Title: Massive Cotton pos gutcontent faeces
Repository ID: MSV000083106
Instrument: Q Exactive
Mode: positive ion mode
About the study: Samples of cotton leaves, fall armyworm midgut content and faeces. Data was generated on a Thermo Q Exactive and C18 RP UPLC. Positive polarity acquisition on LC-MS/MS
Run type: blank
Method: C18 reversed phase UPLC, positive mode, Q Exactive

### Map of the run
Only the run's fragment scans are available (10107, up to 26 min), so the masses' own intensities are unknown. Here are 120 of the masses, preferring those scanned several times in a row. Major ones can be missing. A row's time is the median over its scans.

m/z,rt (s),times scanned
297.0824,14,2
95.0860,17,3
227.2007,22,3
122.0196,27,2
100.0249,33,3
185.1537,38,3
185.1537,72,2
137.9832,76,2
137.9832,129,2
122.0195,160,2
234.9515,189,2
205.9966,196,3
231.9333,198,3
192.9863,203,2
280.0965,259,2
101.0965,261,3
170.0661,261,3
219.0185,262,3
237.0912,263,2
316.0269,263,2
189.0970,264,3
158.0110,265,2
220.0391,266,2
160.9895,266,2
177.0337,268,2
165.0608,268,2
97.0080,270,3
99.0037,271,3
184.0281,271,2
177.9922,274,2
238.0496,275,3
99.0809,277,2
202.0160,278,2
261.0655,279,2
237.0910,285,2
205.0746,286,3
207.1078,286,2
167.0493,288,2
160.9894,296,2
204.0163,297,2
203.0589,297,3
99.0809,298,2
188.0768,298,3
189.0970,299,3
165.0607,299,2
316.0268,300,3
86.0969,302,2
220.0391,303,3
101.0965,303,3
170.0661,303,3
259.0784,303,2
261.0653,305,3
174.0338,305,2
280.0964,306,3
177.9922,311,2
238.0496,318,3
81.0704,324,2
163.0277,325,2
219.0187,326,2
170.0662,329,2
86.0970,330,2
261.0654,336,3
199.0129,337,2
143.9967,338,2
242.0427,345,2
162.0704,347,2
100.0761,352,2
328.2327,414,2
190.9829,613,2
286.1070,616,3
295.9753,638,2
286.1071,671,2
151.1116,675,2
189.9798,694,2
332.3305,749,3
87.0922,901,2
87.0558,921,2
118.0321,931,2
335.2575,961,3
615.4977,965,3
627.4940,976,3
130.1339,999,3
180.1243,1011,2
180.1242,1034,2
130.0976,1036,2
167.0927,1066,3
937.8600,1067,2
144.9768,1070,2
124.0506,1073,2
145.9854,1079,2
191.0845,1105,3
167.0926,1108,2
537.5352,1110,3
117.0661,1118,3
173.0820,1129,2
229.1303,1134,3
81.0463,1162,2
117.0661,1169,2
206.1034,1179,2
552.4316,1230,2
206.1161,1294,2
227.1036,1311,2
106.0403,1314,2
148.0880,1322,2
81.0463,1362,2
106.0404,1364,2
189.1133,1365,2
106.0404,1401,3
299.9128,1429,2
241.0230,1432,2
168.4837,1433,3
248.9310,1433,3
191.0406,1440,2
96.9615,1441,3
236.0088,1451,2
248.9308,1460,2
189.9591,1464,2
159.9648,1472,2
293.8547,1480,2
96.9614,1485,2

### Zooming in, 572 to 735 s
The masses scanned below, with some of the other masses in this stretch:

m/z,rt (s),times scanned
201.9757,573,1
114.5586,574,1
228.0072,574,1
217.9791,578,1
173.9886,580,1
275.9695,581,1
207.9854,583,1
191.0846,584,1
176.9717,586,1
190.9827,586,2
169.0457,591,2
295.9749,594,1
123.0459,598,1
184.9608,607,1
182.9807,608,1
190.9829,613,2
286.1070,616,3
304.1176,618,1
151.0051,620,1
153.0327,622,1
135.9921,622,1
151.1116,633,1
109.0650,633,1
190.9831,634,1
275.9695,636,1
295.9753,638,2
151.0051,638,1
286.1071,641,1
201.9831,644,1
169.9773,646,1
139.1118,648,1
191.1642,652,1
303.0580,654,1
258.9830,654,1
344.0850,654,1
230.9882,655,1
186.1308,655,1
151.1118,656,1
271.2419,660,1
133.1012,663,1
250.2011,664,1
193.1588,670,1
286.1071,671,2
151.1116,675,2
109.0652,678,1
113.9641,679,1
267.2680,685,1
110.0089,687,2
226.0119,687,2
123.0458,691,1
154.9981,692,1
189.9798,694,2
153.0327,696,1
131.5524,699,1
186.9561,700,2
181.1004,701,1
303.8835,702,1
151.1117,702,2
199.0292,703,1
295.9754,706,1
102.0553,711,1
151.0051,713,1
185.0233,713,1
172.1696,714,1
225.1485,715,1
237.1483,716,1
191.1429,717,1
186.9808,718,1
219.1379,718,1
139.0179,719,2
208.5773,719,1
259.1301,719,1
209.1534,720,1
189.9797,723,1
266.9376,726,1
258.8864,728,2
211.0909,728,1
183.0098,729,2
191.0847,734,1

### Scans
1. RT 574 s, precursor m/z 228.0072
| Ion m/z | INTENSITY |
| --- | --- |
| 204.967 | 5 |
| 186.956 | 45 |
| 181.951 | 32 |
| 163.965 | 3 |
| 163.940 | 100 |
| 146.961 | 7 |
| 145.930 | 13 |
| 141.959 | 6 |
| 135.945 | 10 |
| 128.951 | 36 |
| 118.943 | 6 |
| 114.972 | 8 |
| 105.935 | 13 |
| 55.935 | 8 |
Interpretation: Likely inorganic or metal-containing ion. Estimated probability 0.80.

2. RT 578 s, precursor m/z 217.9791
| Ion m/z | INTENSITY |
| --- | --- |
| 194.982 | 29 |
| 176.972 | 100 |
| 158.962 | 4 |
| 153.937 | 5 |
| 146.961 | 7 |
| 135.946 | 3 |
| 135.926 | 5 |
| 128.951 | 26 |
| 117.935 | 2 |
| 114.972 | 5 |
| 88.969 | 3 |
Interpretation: Likely inorganic or metal-containing ion. Estimated probability 0.80.

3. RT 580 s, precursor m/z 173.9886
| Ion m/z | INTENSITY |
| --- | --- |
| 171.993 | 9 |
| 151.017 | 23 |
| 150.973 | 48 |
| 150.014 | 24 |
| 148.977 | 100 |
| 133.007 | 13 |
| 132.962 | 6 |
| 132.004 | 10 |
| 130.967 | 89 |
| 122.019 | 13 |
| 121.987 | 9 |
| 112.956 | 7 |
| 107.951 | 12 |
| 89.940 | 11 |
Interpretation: Likely inorganic or metal-containing ion. Estimated probability 0.80.

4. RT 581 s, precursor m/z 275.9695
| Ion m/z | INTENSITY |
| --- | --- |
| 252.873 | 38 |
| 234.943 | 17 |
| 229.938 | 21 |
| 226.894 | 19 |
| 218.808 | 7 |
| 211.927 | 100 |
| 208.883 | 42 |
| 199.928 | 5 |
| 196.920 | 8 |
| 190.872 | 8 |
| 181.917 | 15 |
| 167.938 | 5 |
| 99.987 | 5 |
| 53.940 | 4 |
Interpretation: Likely inorganic or metal-containing ion. Estimated probability 0.80.

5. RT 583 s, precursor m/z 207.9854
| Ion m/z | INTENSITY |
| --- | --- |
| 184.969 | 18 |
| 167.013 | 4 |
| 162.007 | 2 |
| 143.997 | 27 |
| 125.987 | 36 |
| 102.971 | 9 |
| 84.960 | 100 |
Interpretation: Likely inorganic or metal-containing ion. Estimated probability 0.80.

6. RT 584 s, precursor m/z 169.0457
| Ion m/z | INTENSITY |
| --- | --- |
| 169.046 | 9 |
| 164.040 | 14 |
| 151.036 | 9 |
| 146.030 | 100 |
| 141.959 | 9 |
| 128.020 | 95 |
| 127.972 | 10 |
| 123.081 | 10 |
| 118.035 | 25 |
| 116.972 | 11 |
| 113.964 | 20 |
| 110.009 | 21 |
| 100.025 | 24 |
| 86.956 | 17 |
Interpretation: No formula scored well. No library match.

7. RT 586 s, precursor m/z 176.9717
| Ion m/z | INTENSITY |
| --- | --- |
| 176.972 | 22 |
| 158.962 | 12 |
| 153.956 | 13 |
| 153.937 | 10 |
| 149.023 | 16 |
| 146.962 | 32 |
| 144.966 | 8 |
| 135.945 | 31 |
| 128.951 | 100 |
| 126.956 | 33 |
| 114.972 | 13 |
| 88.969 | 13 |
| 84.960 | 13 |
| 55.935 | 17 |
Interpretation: Likely inorganic or metal-containing ion. Estimated probability 0.80.

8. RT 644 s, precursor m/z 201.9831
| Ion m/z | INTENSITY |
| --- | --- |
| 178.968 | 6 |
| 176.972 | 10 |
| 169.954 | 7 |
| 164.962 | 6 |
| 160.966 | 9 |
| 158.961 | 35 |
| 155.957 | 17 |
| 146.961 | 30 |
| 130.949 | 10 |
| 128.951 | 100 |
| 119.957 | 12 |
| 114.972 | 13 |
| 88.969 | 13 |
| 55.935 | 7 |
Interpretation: Likely inorganic or metal-containing ion. Estimated probability 0.80.

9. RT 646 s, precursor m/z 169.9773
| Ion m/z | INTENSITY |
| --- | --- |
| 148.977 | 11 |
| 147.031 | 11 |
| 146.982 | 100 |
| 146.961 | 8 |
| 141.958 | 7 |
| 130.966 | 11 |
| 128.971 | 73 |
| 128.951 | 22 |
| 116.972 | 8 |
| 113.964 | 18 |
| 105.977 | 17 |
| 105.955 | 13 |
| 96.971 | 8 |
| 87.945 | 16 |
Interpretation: Likely inorganic or metal-containing ion. Estimated probability 0.80.

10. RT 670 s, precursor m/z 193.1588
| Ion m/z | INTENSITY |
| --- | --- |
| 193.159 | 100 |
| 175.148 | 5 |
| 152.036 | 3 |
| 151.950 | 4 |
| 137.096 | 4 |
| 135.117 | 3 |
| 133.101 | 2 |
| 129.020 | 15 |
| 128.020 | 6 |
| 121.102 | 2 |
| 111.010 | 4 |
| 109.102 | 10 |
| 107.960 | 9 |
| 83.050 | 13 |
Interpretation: Ion formula C13H21O+; adduct and structure open.

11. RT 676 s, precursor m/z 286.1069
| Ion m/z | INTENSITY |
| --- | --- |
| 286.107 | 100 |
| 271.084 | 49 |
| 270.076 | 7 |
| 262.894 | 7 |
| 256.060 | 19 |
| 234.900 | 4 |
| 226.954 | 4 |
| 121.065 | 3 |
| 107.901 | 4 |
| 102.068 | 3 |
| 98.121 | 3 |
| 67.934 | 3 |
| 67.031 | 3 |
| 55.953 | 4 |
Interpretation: [M+H]+ of C16H15NO4; a weak lead is Arborinine, COc1cc2c(c(O)c1OC)c(=O)c1ccccc1n2C or something close to it. Estimated probability 0.52. Likely class: Quinolines and derivatives. This scan alone may not settle the call.
Peak formulas, by exact mass: 121.065 C8H9O+ (C8H7NO3 lost); 270.076 C15H12NO4+ (CH4 lost); 271.084 C15H13NO4+•; 286.107 C16H16NO4+ (precursor)
Structure candidates for C16H15NO4 [M+H]+, most likely first: Arborinine, COc1cc2c(c(O)c1OC)c(=O)c1ccccc1n2C: 0.11; 1,4,8-trimethoxy-10H-acridin-9-one, COc1ccc(OC)c2c(=O)c3c(OC)cccc3[nH]c12: 0.03; other: 0.86

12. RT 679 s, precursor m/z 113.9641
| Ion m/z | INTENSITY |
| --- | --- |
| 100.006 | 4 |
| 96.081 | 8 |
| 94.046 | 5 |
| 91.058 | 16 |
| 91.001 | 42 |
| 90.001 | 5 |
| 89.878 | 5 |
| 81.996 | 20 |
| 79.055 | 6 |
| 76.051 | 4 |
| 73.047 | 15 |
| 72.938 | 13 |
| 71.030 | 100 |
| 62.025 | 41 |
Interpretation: No formula scored well. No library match.

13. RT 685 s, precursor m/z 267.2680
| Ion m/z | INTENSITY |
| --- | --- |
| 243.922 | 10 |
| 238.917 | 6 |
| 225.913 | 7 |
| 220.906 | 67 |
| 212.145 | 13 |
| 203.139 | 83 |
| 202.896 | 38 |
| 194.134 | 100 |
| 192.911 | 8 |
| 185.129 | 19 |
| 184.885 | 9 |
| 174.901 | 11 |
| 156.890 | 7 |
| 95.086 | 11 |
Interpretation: Tentative composition C18H35O+. The call may need more than this one scan. Much of the strong signal is not assigned to this ion.

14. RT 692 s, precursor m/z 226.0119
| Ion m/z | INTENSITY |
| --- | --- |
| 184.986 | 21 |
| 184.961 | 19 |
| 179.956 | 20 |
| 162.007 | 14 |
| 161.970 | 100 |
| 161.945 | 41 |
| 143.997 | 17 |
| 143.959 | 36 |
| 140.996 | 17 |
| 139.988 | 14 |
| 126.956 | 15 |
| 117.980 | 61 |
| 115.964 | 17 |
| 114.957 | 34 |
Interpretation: Likely inorganic or metal-containing ion. Estimated probability 0.80.

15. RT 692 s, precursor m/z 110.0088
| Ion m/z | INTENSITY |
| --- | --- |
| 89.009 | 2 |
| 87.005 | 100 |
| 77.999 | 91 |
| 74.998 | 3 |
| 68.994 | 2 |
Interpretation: Probably not a sample metabolite as such: magnesium adduct ion, MgC3H4NO2+. Estimated probability 0.76.

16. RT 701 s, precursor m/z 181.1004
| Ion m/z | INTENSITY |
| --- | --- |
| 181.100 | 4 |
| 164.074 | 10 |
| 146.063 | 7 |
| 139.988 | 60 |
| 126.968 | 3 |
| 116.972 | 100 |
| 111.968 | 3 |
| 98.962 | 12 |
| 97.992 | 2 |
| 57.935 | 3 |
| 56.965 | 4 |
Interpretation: Tentative composition C6H17N2O2S+. The call may need more than this one scan. Much of the strong signal is not assigned to this ion.

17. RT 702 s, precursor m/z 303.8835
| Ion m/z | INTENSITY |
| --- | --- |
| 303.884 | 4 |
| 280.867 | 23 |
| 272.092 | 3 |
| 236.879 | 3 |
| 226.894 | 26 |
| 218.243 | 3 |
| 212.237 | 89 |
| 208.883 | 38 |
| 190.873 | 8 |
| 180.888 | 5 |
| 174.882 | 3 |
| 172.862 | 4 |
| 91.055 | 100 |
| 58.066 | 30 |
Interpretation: Small ions: 91.055 C7H7+, 58.066 C3H8N+. No formula scored well. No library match.

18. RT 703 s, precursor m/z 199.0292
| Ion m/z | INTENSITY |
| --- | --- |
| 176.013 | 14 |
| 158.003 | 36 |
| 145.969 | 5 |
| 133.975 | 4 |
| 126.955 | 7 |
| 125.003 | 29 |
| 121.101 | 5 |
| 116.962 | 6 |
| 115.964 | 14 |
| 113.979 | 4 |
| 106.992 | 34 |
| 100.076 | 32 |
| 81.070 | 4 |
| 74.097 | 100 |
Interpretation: No formula scored well. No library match.

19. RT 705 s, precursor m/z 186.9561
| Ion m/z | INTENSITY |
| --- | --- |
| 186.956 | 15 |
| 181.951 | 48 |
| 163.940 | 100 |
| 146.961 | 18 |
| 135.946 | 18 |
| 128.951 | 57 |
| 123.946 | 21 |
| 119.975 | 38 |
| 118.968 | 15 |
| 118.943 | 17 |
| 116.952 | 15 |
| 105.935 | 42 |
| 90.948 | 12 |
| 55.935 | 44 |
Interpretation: Likely inorganic or metal-containing ion. Estimated probability 0.80.

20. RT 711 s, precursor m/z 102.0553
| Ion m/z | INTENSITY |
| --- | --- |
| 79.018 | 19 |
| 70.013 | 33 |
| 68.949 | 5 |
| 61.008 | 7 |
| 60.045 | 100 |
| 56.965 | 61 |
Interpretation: Ion formula C4H8NO2+; adduct and structure open. Much of the strong signal is not assigned to this ion.

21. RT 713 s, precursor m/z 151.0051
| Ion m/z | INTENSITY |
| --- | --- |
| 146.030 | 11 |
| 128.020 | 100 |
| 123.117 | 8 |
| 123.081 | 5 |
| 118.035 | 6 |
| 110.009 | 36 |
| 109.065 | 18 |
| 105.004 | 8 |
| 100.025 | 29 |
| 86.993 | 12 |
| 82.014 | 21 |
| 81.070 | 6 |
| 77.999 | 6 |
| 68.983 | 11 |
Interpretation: No formula scored well. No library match.

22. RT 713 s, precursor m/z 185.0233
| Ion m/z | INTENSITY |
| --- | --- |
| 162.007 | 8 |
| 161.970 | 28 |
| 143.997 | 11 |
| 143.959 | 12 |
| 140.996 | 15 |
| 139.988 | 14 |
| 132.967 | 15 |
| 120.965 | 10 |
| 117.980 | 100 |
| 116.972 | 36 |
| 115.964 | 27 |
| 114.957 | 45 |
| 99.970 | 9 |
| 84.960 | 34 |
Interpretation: Likely inorganic or metal-containing ion. Estimated probability 0.80.

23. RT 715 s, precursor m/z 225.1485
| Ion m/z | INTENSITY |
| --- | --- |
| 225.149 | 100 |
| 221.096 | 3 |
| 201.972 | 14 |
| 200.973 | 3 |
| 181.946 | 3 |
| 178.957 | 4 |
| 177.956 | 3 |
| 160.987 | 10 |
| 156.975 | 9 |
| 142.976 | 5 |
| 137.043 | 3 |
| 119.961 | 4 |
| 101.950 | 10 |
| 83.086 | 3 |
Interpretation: Tentative composition C13H21O3+. Another ion of the same compound would help confirm this.

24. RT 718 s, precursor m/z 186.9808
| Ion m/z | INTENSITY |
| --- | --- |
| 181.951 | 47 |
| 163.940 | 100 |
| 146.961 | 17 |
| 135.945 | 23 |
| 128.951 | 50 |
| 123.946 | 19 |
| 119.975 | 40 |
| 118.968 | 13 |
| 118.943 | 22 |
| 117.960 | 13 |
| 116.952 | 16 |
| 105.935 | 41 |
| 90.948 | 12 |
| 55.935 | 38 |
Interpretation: Likely inorganic or metal-containing ion. Estimated probability 0.80.

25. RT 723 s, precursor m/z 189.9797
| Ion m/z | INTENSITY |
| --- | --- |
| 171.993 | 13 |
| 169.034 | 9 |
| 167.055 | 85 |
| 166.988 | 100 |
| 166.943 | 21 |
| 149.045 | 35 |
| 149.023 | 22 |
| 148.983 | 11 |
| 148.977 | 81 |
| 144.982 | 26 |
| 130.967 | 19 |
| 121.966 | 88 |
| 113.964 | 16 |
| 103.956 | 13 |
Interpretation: Likely inorganic or metal-containing ion. Estimated probability 0.80.

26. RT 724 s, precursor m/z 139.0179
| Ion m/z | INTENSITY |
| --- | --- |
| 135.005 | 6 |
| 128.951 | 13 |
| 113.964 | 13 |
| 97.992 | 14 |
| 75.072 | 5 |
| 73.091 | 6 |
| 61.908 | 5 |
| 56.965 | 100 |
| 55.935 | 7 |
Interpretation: Likely inorganic or metal-containing ion. Estimated probability 0.80.

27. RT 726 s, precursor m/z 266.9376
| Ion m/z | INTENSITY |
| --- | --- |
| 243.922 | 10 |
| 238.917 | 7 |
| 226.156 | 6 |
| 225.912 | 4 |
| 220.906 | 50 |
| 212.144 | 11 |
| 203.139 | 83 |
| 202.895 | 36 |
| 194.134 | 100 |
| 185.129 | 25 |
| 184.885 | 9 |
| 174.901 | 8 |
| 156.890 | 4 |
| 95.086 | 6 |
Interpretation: Likely inorganic or metal-containing ion. This scan alone may not settle the call. Estimated probability 0.78.

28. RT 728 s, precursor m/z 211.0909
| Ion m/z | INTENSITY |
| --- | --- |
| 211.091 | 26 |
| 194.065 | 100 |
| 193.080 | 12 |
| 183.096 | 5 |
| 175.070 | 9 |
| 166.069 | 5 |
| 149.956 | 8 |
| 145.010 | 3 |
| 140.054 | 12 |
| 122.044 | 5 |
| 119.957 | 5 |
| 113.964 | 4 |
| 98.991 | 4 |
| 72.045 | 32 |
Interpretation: Mass differences fit NH3 to 194.065, H2O to 193.080. Small ions: 72.045 C3H6NO+. No formula scored well. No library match.

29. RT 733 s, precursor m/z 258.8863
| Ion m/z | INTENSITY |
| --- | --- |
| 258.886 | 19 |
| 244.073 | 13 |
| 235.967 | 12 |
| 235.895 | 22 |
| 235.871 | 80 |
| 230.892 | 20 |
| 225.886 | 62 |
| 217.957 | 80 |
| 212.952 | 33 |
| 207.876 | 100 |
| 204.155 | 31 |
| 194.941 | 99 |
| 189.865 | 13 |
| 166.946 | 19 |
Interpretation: Likely inorganic or metal-containing ion. Estimated probability 0.80.

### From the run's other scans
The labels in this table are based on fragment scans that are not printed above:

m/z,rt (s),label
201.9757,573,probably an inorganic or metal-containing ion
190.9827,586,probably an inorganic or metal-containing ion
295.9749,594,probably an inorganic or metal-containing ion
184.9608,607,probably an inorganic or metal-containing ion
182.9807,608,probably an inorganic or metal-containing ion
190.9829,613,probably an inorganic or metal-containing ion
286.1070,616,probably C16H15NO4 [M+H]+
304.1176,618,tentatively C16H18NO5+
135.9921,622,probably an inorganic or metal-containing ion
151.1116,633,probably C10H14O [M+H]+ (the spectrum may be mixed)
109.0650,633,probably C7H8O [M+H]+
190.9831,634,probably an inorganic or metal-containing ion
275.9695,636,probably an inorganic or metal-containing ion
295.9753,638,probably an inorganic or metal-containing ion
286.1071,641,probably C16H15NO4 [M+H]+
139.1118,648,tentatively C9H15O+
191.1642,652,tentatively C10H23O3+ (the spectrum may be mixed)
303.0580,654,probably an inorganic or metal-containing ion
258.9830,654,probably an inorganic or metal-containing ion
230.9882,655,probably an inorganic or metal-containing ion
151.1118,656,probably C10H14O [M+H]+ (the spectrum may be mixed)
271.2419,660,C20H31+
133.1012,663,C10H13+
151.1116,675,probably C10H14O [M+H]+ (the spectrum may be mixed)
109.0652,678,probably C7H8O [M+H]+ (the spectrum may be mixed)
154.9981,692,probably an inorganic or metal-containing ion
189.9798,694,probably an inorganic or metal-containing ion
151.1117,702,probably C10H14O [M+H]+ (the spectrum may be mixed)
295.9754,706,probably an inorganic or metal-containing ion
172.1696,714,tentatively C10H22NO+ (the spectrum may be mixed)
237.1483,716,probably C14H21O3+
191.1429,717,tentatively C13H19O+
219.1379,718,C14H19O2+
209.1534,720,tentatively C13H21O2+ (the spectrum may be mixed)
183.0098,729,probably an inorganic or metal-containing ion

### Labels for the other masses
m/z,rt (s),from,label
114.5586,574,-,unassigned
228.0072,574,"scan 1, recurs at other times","probably an inorganic or metal-containing ion (perhaps background, or a peak's tail)"
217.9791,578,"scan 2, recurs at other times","probably an inorganic or metal-containing ion (perhaps background, or a peak's tail)"
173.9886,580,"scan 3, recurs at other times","probably an inorganic or metal-containing ion (perhaps background, or a peak's tail)"
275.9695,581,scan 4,probably an inorganic or metal-containing ion
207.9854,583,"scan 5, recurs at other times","probably an inorganic or metal-containing ion (perhaps background, or a peak's tail)"
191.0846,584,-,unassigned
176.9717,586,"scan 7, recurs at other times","probably an inorganic or metal-containing ion (perhaps background, or a peak's tail)"
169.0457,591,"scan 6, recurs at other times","unassigned (perhaps background, or a peak's tail)"
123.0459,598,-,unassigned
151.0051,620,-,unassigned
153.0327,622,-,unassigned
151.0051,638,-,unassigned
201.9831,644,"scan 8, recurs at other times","probably an inorganic or metal-containing ion (perhaps background, or a peak's tail)"
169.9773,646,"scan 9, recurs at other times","probably an inorganic or metal-containing ion (perhaps background, or a peak's tail)"
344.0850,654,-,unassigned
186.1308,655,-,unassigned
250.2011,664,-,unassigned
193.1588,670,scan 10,probably C13H21O+
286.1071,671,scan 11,"tentatively Arborinine or an isomer, C16H15NO4 [M+H]+"
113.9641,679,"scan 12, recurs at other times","unassigned (perhaps background, or a peak's tail)"
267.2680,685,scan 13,tentatively C18H35O+ (the spectrum may be mixed)
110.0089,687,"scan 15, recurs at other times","probably a magnesium adduct ion (perhaps background, or a peak's tail)"
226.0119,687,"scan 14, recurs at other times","probably an inorganic or metal-containing ion (perhaps background, or a peak's tail)"
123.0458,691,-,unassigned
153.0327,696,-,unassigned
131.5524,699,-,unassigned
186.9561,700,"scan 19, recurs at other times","probably an inorganic or metal-containing ion (perhaps background, or a peak's tail)"
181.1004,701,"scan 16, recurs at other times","tentatively C6H17N2O2S+ (the spectrum may be mixed) (perhaps background, or a peak's tail)"
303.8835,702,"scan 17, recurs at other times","unassigned (perhaps background, or a peak's tail)"
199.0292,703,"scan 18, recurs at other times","unassigned (perhaps background, or a peak's tail)"
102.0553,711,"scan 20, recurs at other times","probably C4H8NO2+ (the spectrum may be mixed) (perhaps background, or a peak's tail)"
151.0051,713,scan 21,unassigned
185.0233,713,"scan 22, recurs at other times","probably an inorganic or metal-containing ion (perhaps background, or a peak's tail)"
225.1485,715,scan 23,tentatively C13H21O3+
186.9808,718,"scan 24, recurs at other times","probably an inorganic or metal-containing ion (perhaps background, or a peak's tail)"
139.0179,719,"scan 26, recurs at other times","probably an inorganic or metal-containing ion (perhaps background, or a peak's tail)"
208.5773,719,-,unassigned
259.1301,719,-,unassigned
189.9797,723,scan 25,probably an inorganic or metal-containing ion
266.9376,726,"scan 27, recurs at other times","probably an inorganic or metal-containing ion (perhaps background, or a peak's tail)"
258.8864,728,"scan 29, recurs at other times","probably an inorganic or metal-containing ion (perhaps background, or a peak's tail)"
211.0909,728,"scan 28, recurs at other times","unassigned (perhaps background, or a peak's tail)"
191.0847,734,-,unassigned